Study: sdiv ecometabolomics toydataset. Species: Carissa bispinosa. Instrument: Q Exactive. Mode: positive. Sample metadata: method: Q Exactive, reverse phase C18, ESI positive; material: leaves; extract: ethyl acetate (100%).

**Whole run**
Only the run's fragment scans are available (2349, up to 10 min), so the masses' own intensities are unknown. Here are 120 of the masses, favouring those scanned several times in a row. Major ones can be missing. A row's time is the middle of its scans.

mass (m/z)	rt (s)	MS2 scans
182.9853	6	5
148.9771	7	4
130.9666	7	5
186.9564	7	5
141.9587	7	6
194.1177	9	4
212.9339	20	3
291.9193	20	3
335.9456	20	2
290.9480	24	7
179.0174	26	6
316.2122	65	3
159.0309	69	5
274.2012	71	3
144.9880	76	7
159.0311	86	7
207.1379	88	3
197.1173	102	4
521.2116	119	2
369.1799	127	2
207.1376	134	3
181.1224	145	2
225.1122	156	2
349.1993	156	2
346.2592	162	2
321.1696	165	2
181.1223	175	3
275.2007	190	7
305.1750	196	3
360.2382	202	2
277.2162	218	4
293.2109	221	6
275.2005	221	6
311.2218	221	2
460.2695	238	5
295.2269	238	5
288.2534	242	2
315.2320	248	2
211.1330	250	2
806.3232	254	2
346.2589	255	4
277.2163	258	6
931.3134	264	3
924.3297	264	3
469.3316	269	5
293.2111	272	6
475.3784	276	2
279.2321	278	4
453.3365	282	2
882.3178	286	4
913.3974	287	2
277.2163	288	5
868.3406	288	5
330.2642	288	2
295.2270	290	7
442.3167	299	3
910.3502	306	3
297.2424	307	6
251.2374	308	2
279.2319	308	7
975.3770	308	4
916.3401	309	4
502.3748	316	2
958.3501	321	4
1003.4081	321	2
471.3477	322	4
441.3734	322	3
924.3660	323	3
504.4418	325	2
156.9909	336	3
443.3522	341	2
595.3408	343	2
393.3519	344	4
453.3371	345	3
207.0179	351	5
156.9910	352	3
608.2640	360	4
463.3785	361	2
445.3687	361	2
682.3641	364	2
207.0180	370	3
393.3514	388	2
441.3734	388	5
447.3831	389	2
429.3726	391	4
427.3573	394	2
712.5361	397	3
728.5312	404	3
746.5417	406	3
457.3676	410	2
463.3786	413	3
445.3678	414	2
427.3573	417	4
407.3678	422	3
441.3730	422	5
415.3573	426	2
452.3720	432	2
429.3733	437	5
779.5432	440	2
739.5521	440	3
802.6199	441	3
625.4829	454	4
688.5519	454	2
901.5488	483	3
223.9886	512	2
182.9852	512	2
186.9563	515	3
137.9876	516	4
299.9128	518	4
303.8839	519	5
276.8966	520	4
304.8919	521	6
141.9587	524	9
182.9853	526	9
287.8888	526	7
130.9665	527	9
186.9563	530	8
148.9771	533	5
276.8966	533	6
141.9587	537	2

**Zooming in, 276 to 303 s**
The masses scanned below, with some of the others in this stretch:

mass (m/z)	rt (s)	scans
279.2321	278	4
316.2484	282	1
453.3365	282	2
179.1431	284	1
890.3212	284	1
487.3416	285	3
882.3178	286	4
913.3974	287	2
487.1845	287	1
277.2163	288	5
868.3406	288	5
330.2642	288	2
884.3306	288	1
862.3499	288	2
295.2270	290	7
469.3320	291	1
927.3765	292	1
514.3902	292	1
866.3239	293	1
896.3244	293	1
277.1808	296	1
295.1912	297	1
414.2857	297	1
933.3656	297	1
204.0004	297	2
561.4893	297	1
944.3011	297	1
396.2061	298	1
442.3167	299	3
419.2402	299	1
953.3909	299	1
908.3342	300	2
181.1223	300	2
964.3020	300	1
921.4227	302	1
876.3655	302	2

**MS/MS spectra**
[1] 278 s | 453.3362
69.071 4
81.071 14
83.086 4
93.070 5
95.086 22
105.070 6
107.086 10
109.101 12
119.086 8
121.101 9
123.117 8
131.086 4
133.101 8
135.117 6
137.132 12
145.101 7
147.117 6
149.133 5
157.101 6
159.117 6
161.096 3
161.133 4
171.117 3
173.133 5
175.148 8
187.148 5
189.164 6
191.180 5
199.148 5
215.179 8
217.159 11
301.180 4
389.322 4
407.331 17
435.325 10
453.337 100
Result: Ion formula C30H45O3+; adduct and structure open.
Peak formulas, by exact mass: 69.071 = C5H9+; 81.071 = C6H9+; 83.086 = C6H11+; 93.070 = C7H9+; 95.086 = C7H11+; 105.070 = C8H9+; 107.086 = C8H11+; 109.101 = C8H13+; 119.086 = C9H11+; 121.101 = C9H13+; 123.117 = C9H15+; 131.086 = C10H11+; 133.101 = C10H13+; 135.117 = C10H15+; 137.132 = C10H17+; 145.101 = C11H13+; 147.117 = C11H15+; 149.133 = C11H17+; 157.101 = C12H13+; 159.117 = C12H15+; 161.096 = C11H13O+; 161.133 = C12H17+; 171.117 = C13H15+; 173.133 = C13H17+; 175.148 = C13H19+; 187.148 = C14H19+; 189.164 = C14H21+; 191.180 = C14H23+; 199.148 = C15H19+; 215.179 = C16H23+; 217.159 = C15H21O+; 301.180 = C19H25O3+; 389.322 = C29H41+ loss of CH2O2 + H2O; 407.331 = C29H43O+ loss of CH2O2; 453.337 = C30H45O3+ (precursor)

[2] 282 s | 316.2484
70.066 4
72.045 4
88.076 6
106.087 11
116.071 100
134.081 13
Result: Ion formula C17H34NO4+; adduct and structure open. Likely class: Fatty Acyls.
Peak formulas, by exact mass: 70.066 = C4H8N+; 88.076 = C4H10NO+; 106.087 = C4H12NO2+; 116.071 = C5H10NO2+; 134.081 = C5H12NO3+

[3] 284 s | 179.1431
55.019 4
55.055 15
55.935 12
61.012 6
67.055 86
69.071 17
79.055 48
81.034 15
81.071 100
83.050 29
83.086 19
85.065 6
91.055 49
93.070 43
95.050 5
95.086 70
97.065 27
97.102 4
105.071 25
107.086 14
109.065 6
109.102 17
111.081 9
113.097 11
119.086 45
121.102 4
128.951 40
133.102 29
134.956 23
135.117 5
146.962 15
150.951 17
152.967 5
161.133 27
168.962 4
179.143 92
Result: Ion formula C12H19O+; adduct and structure open.
Peak formulas, by exact mass: 55.019 = C3H3O+; 55.055 = C4H7+; 67.055 = C5H7+; 69.071 = C5H9+; 79.055 = C6H7+; 81.034 = C5H5O+ loss of C7H14; 81.071 = C6H9+ loss of C6H10O; 83.050 = C5H7O+ loss of C7H12; 83.086 = C6H11+ loss of C6H8O; 85.065 = C5H9O+ loss of C7H10; 91.055 = C7H7+ loss of C5H12O; 93.070 = C7H9+ loss of C5H10O; 95.050 = C6H7O+ loss of C6H12; 95.086 = C7H11+ loss of C5H8O; 97.065 = C6H9O+ loss of C6H10; 97.102 = C7H13+ loss of C5H6O; 105.071 = C8H9+ loss of C4H10O; 107.086 = C8H11+ loss of C4H8O; 109.065 = C7H9O+ loss of C5H10; 109.102 = C8H13+ loss of C4H6O; 111.081 = C7H11O+ loss of C5H8; 113.097 = C7H13O+ loss of C5H6; 119.086 = C9H11+ loss of C3H8O; 121.102 = C9H13+ loss of C3H6O; 133.102 = C10H13+ loss of C2H6O; 135.117 = C10H15+ loss of C2H4O; 161.133 = C12H17+ loss of H2O; 179.143 = C12H19O+ (precursor)

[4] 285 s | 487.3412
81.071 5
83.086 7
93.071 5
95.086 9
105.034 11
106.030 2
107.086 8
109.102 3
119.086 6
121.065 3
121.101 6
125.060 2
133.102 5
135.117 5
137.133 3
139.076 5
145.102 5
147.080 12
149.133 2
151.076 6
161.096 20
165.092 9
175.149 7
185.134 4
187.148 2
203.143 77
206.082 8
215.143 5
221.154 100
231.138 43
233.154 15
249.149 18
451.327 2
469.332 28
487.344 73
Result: Ion formula C30H47O5+; adduct and structure open.
Peak formulas, by exact mass: 81.071 = C6H9+; 83.086 = C6H11+; 93.071 = C7H9+; 95.086 = C7H11+; 105.034 = C7H5O+; 107.086 = C8H11+; 119.086 = C9H11+; 121.101 = C9H13+; 133.102 = C10H13+; 135.117 = C10H15+; 139.076 = C8H11O2+; 145.102 = C11H13+; 147.080 = C10H11O+; 151.076 = C9H11O2+; 161.096 = C11H13O+; 165.092 = C10H13O2+; 175.149 = C13H19+; 185.134 = C14H17+; 203.143 = C14H19O+; 215.143 = C15H19O+; 221.154 = C14H21O2+; 231.138 = C15H19O2+; 233.154 = C15H21O2+; 249.149 = C15H21O3+; 469.332 = C30H45O4+ loss of H2O; 487.344 = C30H47O5+ (precursor)

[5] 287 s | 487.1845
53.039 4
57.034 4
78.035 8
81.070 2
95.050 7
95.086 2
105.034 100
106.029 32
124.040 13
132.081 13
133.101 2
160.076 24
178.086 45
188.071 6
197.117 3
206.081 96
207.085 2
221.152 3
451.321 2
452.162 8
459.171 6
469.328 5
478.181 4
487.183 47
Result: Low-mass fragments fit 132.081 C9H10N+, 124.040 C6H6NO2+, 95.050 C6H7O+, 78.035 C5H4N+. No formula scored well. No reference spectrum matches.

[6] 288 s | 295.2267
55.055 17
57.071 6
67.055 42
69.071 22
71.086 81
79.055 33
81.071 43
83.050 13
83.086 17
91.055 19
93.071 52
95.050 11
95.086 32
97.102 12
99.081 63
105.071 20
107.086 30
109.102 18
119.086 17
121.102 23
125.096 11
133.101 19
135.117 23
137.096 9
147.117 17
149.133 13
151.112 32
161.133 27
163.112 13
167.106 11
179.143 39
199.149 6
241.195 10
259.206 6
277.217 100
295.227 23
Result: Ion formula C18H31O3+; adduct and structure open. Likely class: Fatty Acyls.
Peak formulas, by exact mass: 55.055 = C4H7+; 57.071 = C4H9+; 67.055 = C5H7+; 69.071 = C5H9+; 71.086 = C5H11+; 79.055 = C6H7+; 81.071 = C6H9+; 83.050 = C5H7O+; 83.086 = C6H11+; 91.055 = C7H7+; 93.071 = C7H9+; 95.050 = C6H7O+; 95.086 = C7H11+; 97.102 = C7H13+; 99.081 = C6H11O+; 105.071 = C8H9+; 107.086 = C8H11+; 109.102 = C8H13+; 119.086 = C9H11+; 121.102 = C9H13+; 125.096 = C8H13O+; 133.101 = C10H13+; 135.117 = C10H15+; 137.096 = C9H13O+; 147.117 = C11H15+; 149.133 = C11H17+; 151.112 = C10H15O+; 161.133 = C12H17+; 163.112 = C11H15O+; 167.106 = C10H15O2+; 179.143 = C12H19O+; 199.149 = C15H19+; 241.195 = C18H25+ loss of 3 H2O; 259.206 = C18H27O+ loss of 2 H2O; 277.217 = C18H29O2+ loss of H2O; 295.227 = C18H31O3+ (precursor)

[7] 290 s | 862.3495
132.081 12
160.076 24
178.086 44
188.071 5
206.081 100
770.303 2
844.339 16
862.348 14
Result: Neutral losses: H2O to 844.339. Low-mass fragments fit 132.081 C9H10N+. No formula scored well. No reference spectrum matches.

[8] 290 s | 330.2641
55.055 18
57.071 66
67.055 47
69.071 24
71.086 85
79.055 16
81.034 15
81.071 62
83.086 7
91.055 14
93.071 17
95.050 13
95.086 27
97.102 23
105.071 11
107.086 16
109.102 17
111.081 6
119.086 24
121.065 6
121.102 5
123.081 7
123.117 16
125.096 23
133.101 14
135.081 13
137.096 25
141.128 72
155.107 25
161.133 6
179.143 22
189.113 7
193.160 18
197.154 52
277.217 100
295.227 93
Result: Likely formula C18H32O4 ([M+NH4]+, ion C18H36NO4+).
Peak formulas, by exact mass: 55.055 = C4H7+; 57.071 = C4H9+; 67.055 = C5H7+; 69.071 = C5H9+; 71.086 = C5H11+; 79.055 = C6H7+; 81.034 = C5H5O+; 81.071 = C6H9+; 83.086 = C6H11+; 91.055 = C7H7+; 93.071 = C7H9+; 95.050 = C6H7O+; 95.086 = C7H11+; 97.102 = C7H13+; 105.071 = C8H9+; 107.086 = C8H11+; 109.102 = C8H13+; 111.081 = C7H11O+; 119.086 = C9H11+; 121.065 = C8H9O+; 121.102 = C9H13+; 123.081 = C8H11O+; 123.117 = C9H15+; 125.096 = C8H13O+; 133.101 = C10H13+; 135.081 = C9H11O+; 137.096 = C9H13O+; 141.128 = C9H17O+; 155.107 = C9H15O2+; 161.133 = C12H17+; 179.143 = C12H19O+; 189.113 = C9H17O4+; 197.154 = C12H21O2+; 277.217 = C18H29O2+ loss of 2 H2O + NH3; 295.227 = C18H31O3+ loss of H2O + NH3

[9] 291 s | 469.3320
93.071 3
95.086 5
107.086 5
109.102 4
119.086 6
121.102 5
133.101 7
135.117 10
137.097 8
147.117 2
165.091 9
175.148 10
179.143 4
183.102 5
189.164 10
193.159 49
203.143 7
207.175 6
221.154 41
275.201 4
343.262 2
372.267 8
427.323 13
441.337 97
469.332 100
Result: Ion formula C30H45O4+; adduct and structure open.
Peak formulas, by exact mass: 95.086 = C7H11+; 107.086 = C8H11+; 119.086 = C9H11+; 121.102 = C9H13+; 133.101 = C10H13+; 135.117 = C10H15+; 137.097 = C9H13O+; 165.091 = C10H13O2+; 175.148 = C13H19+; 179.143 = C12H19O+; 183.102 = C10H15O3+; 189.164 = C14H21+; 193.159 = C13H21O+; 203.143 = C14H19O+; 207.175 = C14H23O+; 221.154 = C14H21O2+; 275.201 = C18H27O2+; 427.323 = C28H43O3+ loss of C2H2O; 441.337 = C29H45O3+ loss of CO; 469.332 = C30H45O4+ (precursor)

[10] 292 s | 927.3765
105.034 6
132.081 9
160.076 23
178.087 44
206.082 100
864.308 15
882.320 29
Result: Neutral losses: C2H7N to 882.320. Low-mass fragments fit 132.081 C9H10N+. No formula scored well. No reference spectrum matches.

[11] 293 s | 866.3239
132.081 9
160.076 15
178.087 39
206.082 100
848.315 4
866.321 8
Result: Best ion formula, uncertain: C44H52NO17+.
Peak formulas, by exact mass: 132.081 = C9H10N+; 160.076 = C10H10NO+; 178.087 = C10H12NO2+; 206.082 = C11H12NO3+; 848.315 = C44H50NO16+ loss of H2O; 866.321 = C44H52NO17+ (precursor)

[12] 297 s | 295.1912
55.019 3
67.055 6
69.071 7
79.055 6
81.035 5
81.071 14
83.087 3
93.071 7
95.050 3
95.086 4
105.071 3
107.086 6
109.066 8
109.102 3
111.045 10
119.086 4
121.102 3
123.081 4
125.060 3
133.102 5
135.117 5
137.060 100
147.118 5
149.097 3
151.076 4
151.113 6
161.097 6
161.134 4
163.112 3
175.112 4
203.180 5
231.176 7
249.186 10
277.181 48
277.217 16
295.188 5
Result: Ion formula C17H27O4+; adduct and structure open.
Peak formulas, by exact mass: 67.055 = C5H7+; 69.071 = C5H9+; 79.055 = C6H7+; 81.035 = C5H5O+; 81.071 = C6H9+; 93.071 = C7H9+; 95.086 = C7H11+; 107.086 = C8H11+; 109.066 = C7H9O+; 111.045 = C6H7O2+; 133.102 = C10H13+; 135.117 = C10H15+; 137.060 = C8H9O2+; 147.118 = C11H15+; 151.113 = C10H15O+; 161.097 = C11H13O+; 175.112 = C12H15O+; 203.180 = C15H23+ loss of C2H4O4; 231.176 = C16H23O+ loss of CH2O2 + H2O; 249.186 = C16H25O2+ loss of CH2O2; 277.181 = C17H25O3+ loss of H2O; 295.188 = C17H27O4+ (precursor)

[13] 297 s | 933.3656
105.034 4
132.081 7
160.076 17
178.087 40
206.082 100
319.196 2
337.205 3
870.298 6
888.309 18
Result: Neutral losses: C2H7N to 888.309. Low-mass fragments fit 132.081 C9H10N+. No formula scored well. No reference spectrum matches.

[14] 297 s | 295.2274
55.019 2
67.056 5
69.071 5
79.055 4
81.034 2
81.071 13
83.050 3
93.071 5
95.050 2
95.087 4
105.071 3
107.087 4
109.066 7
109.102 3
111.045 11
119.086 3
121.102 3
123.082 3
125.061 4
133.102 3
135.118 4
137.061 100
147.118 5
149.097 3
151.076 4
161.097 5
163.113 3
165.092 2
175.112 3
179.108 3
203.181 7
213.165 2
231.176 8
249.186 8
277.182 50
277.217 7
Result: Ion formula C18H31O3+; adduct and structure open.
Peak formulas, by exact mass: 81.071 = C6H9+; 93.071 = C7H9+; 95.087 = C7H11+; 109.066 = C7H9O+; 111.045 = C6H7O2+; 125.061 = C7H9O2+; 135.118 = C10H15+; 137.061 = C8H9O2+; 147.118 = C11H15+; 161.097 = C11H13O+; 203.181 = C15H23+ loss of C3H8O3; 231.176 = C16H23O+; 249.186 = C16H25O2+ loss of C2H6O; 277.217 = C18H29O2+ loss of H2O

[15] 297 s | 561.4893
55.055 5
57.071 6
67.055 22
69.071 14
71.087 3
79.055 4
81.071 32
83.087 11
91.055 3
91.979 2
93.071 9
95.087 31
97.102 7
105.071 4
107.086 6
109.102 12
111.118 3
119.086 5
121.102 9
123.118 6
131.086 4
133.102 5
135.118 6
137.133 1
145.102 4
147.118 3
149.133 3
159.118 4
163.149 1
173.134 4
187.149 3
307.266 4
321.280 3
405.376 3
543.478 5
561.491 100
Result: Ion formula C36H65O4+; adduct and structure open.
Peak formulas, by exact mass: 55.055 = C4H7+; 71.087 = C5H11+; 79.055 = C6H7+; 81.071 = C6H9+; 83.087 = C6H11+; 91.055 = C7H7+; 93.071 = C7H9+; 95.087 = C7H11+; 97.102 = C7H13+; 105.071 = C8H9+; 107.086 = C8H11+; 109.102 = C8H13+; 111.118 = C8H15+; 119.086 = C9H11+; 121.102 = C9H13+; 123.118 = C9H15+; 131.086 = C10H11+; 133.102 = C10H13+; 135.118 = C10H15+; 137.133 = C10H17+; 145.102 = C11H13+; 147.118 = C11H15+; 149.133 = C11H17+; 159.118 = C12H15+; 163.149 = C12H19+; 173.134 = C13H17+; 187.149 = C14H19+; 321.280 = C21H37O2+; 543.478 = C36H63O3+ loss of H2O; 561.491 = C36H65O4+ (precursor)
Ranked candidates for C36H66O5 [M+H-H2O]+: CCCCCCC(O)CC=CCCCCCCCC(=O)OC(=O)CCCCCCCC=CCC(O)CCCCCC, p=4%; CCCCCC=CCC(CCCCCCCCC(=O)O)OC(CC=CCCCCC)CCCCCCCCC(=O)O, p=4%; CCCCCCC(CC=CCCCCCCCC(=O)O)OC(CC=CCCCCCCCC(=O)O)CCCCCC, p=4%; CCCCCCC(O)CC=CCCCCCCCC(=O)OC(CC=CCCCCCCCC(=O)O)CCCCCC, p=3%; other, p=85%

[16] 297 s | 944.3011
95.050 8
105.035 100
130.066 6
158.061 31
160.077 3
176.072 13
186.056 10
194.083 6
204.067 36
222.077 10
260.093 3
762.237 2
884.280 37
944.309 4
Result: Neutral losses: C2H4O2 to 884.280. Low-mass fragments fit 130.066 C9H8N+. No formula scored well. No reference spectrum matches.

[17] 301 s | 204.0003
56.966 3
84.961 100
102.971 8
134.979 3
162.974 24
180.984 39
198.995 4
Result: Likely inorganic or metal-containing ion.

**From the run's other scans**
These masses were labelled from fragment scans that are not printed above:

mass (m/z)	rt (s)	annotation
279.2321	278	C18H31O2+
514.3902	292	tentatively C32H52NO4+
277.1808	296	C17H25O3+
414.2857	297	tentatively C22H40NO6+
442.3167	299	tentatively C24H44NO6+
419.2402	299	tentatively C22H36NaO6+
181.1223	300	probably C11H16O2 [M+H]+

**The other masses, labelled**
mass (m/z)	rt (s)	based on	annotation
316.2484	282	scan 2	C17H34NO4+
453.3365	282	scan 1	C30H45O3+
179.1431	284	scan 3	C12H19O+
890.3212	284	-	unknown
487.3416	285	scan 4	C30H47O5+
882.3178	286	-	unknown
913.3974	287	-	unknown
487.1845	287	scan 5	unknown
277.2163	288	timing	probably [M+H-2H2O]+ of the molecule that gives 330.2642 (C18H32O4)
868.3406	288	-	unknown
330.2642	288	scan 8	probably C18H32O4 [M+NH4]+
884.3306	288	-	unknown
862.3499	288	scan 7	unknown
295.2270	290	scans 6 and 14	C18H31O3+
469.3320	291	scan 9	C30H45O4+
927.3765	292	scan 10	unknown
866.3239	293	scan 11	tentatively C44H52NO17+
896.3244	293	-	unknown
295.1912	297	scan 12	C17H27O4+
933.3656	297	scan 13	unknown
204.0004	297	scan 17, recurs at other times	probably an inorganic or metal-containing ion (perhaps background, or a peak's tail)
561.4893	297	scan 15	C36H65O4+
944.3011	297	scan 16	unknown
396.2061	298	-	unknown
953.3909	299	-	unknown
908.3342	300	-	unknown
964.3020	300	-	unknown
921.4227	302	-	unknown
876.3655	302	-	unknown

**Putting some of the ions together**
- At 288 s, 2 masses probably come from one molecule, C18H32O4: 330.2642 [M+NH4]+ and 277.2163 [M+H-2H2O]+.